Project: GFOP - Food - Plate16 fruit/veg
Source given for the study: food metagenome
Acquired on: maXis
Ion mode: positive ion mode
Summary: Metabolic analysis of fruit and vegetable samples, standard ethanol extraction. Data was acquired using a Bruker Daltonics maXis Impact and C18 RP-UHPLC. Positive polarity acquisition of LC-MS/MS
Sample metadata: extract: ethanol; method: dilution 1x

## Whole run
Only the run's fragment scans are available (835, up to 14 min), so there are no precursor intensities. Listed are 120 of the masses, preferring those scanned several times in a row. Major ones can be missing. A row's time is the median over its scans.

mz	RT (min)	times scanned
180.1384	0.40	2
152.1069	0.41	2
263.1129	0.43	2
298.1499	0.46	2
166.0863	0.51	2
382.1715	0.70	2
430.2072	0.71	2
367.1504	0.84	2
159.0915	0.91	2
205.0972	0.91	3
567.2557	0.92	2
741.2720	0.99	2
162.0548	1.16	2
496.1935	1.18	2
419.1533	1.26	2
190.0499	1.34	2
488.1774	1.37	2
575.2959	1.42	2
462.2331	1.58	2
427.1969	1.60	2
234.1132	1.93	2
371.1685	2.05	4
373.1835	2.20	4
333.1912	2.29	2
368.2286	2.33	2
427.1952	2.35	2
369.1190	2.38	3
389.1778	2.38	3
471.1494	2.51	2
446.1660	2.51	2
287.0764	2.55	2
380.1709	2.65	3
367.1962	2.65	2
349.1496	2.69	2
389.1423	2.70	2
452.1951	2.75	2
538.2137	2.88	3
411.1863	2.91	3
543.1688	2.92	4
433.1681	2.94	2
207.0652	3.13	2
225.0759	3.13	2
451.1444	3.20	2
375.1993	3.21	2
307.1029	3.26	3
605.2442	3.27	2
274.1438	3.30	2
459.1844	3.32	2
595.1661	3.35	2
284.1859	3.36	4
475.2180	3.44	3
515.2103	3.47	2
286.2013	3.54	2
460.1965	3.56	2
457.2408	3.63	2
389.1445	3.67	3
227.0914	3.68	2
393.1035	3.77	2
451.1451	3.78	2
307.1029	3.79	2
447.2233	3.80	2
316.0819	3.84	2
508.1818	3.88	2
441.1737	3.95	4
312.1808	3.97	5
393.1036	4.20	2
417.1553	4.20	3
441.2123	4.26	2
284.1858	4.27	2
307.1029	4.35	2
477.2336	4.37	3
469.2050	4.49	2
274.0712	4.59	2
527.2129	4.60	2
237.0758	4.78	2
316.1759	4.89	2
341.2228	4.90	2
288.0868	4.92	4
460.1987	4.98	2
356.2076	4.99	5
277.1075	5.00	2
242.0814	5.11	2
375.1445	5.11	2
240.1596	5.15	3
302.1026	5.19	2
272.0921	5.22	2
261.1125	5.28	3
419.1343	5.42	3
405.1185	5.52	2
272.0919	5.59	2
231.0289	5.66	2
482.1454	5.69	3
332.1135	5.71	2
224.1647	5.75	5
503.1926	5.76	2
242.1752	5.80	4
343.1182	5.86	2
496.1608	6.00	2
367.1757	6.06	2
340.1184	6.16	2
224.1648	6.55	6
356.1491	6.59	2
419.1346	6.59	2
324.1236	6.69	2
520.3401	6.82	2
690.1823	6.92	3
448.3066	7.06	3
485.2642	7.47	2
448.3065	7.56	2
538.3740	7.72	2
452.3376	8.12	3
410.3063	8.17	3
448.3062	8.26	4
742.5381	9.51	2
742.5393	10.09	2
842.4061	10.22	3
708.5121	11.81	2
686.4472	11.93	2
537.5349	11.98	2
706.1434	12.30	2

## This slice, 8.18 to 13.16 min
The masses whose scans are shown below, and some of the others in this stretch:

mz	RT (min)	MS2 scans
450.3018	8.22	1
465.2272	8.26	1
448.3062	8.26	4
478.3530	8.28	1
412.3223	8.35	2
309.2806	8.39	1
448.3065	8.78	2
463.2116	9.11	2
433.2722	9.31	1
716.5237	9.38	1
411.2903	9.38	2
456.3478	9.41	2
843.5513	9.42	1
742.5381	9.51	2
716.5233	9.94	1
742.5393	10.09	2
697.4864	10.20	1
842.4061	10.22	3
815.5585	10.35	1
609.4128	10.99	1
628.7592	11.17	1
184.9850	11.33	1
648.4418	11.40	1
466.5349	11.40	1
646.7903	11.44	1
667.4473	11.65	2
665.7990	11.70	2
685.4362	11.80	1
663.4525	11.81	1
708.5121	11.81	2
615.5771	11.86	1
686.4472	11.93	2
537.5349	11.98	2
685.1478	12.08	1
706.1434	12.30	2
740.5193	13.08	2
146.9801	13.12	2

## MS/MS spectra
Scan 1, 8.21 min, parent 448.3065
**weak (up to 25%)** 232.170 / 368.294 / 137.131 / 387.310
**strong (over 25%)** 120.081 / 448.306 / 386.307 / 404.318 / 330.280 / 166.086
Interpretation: C26H42NO5+; most likely C26H41NO5 as [M+H]+. No structure assigned. (p = 0.78).
Chance of each structure for C26H41NO5 [M+H]+: O=C(O)CCCCCCCCCCCCCCCC(=O)NC(Cc1ccccc1)C(=O)O (in silico) (0.13); none of these (0.87)
Peaks: 448.306 C26H42NO5+ (precursor); 386.307 C25H40NO2+ (CH2O3 lost); 368.294 C25H38NO+ (CH4O4 lost); 330.280 C22H36NO+; 232.170 C15H22NO+; 166.086 C9H12NO2+; 120.081 C8H10N+

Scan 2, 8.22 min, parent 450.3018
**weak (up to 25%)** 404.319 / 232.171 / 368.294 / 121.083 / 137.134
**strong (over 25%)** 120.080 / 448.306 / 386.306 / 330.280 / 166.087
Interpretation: Likely the lipid FA 20:5 amide of phenylalanine (C29H39NO3, [M+H]+).

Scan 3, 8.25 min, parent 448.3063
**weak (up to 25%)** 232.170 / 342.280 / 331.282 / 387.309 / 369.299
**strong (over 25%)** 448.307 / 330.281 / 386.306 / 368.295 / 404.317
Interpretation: C26H42NO5+; most likely C26H41NO5 as [M+H]+. No structure assigned.

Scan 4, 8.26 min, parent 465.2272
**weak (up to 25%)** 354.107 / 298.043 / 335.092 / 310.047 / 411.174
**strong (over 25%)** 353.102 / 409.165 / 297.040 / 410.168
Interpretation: C28H33O6+; most likely C28H32O6 as [M+H]+. No structure assigned. (p = 0.98). Likely class: Benzopyrans.
Peaks: 409.165 C24H25O6+ (C4H8 lost); 353.102 C20H17O6+; 335.092 C20H15O5+; 297.040 C16H9O6+

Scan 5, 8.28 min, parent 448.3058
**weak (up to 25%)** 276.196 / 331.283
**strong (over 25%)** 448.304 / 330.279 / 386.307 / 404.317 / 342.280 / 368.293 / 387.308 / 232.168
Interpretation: C26H42NO5+; most likely C26H41NO5 as [M+H]+. No structure assigned. (p = 0.74).
Peaks: 448.304 C26H42NO5+ (precursor); 404.317 C25H42NO3+ (CO2 lost); 386.307 C25H40NO2+ (CH2O3 lost); 342.280 C23H36NO+; 330.279 C22H36NO+; 276.196 C17H26NO2+

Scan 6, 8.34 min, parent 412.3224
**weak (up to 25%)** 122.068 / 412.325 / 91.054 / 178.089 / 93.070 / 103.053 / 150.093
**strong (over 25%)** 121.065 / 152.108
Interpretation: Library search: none. No formula scored well. By mass alone: 121.065 C8H9O+, 91.054 C7H7+.

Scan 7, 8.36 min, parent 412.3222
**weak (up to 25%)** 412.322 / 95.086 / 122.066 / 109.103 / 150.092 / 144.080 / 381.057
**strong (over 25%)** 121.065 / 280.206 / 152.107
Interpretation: The ion is C27H42NO2+. (p = 1.00).
Peaks: 412.322 C27H42NO2+ (precursor); 280.206 C20H26N+; 152.107 C9H14NO+; 150.092 C9H12NO+; 144.080 C10H10N+; 121.065 C8H9O+; 95.086 C7H11+

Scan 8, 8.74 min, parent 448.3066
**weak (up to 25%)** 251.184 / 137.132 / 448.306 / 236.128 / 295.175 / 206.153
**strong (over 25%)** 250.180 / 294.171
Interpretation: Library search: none. Candidate ion formulas, none certain: C26H42NO5+, score 0.80. Assuming C26H42NO5+: fragment formulas: 294.171 C16H24NO4+, 250.180 C15H24NO2+, 236.128 C13H18NO3+, 206.153 C13H20NO+, 137.132 C10H17+.

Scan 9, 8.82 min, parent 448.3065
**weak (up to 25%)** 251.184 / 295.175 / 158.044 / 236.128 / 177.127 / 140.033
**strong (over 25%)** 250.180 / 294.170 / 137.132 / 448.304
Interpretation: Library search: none. Candidate ion formulas, none certain: C26H42NO5+, score 0.66. Assuming C26H42NO5+: fragment formulas: 294.170 C16H24NO4+, 250.180 C15H24NO2+, 236.128 C13H18NO3+, 177.127 C12H17O+, 158.044 C6H8NO4+, 137.132 C10H17+.

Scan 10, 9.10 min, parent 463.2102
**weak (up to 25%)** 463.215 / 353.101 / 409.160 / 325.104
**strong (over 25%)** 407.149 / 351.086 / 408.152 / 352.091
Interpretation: C28H31O6+; most likely C28H30O6 as [M+H]+. No structure assigned. (p = 0.88). Likely class: Benzopyrans.
Peaks: 463.215 C28H31O6+ (precursor); 407.149 C24H23O6+ (C4H8 lost); 353.101 C20H17O6+; 351.086 C20H15O6+

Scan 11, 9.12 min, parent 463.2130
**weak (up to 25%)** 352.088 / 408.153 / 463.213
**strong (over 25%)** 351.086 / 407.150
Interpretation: C28H31O6+; most likely C28H30O6 as [M+H]+. No structure assigned. (p = 0.88). Likely class: Benzopyrans.
Peaks: 463.213 C28H31O6+ (precursor); 407.150 C24H23O6+ (C4H8 lost); 351.086 C20H15O6+

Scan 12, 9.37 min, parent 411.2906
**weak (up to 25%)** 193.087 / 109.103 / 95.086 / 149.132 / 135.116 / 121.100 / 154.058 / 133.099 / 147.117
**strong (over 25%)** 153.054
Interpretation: Ion formula probably C27H39O3+. (p = 0.81).
Peaks: 153.054 C8H9O3+; 149.132 C11H17+; 147.117 C11H15+; 121.100 C9H13+; 95.086 C7H11+

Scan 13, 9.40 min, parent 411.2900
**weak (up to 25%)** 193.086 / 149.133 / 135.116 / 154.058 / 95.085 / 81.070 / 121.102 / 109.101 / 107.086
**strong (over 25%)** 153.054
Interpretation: Ion formula probably C27H39O3+. (p = 0.81).
Peaks: 193.086 C11H13O3+; 153.054 C8H9O3+; 149.133 C11H17+; 135.116 C10H15+; 121.102 C9H13+; 109.101 C8H13+; 107.086 C8H11+; 95.085 C7H11+; 81.070 C6H9+

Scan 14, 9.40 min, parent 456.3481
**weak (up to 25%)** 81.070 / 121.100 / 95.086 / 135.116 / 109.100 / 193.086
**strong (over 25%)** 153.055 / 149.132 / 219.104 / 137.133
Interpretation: The ion is C29H46NO3+. (p = 0.98). Likely class: Prenol lipids.
Peaks: 219.104 C16H13N+•; 193.086 C11H13O3+; 153.055 C8H9O3+; 149.132 C11H17+; 137.133 C10H17+; 135.116 C10H15+; 95.086 C7H11+; 81.070 C6H9+

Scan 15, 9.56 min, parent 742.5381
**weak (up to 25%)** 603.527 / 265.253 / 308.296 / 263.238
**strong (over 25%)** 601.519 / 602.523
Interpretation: Level 3: PE 36:3 | C41H76NO8P | [M+H]+.
Peaks: 601.519 C39H69O4+; 265.253 C18H33O+

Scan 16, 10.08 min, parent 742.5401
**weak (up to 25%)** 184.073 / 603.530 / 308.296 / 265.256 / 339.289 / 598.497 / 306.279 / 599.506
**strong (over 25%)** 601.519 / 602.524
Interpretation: The ion is C41H77NO8P+. (p = 0.99). Likely class: Glycerophospholipids.
Peaks: 601.519 C39H69O4+; 598.497 C35H69NO4P+; 339.289 C21H39O3+; 306.279 C20H36NO+; 184.073 C5H15NO4P+

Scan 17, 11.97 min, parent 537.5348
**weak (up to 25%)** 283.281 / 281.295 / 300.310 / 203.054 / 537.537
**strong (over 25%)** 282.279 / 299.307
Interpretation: Tentatively N-[2-(hexadecanoylamino)ethyl]hexadecanamide, CCCCCCCCCCCCCCCC(=O)NCCNC(=O)CCCCCCCCCCCCCCC or a related isomer (C34H68N2O2, [M+H]+). (p = 0.68). Likely class: Fatty Acyls.
Peaks: 537.537 C34H69N2O2+ (precursor); 299.307 C18H39N2O+; 282.279 C18H36NO+; 281.295 C18H37N2+

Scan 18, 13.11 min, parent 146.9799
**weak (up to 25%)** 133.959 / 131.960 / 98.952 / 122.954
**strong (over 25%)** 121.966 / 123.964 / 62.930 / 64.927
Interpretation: Reads as inorganic or metal-containing ion. (p = 0.80)

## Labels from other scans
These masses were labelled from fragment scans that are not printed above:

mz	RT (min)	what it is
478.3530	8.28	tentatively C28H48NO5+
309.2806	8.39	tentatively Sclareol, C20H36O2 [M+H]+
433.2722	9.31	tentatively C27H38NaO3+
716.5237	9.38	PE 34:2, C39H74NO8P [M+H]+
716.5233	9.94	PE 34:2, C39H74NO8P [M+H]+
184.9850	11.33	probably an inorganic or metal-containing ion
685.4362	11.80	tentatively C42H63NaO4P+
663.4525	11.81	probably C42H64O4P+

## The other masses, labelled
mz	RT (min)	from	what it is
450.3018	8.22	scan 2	likely FA 20:5 amide of phenylalanine, C29H39NO3 [M+H]+
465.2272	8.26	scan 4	probably C28H32O6 [M+H]+
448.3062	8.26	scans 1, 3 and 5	probably C26H41NO5 [M+H]+
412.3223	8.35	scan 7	C27H42NO2+
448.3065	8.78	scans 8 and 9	unassigned
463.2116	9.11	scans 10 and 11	probably C28H30O6 [M+H]+
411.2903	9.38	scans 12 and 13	tentatively C27H39O3+
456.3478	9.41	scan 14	C29H46NO3+
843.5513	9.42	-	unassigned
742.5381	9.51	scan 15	PE 36:3, C41H76NO8P [M+H]+
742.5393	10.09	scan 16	C41H77NO8P+
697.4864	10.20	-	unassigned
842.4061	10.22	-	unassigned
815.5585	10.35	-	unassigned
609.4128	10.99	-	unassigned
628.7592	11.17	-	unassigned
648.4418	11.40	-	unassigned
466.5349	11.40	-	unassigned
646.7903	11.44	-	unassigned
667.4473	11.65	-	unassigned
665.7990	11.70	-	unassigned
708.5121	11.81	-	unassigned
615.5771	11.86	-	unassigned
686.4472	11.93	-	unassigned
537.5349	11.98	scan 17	tentatively N-[2-(hexadecanoylamino)ethyl]hexadecanamide or an isomer, C34H68N2O2 [M+H]+, usually a lab contaminant
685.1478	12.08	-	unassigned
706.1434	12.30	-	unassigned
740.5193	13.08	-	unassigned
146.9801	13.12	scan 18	probably an inorganic or metal-containing ion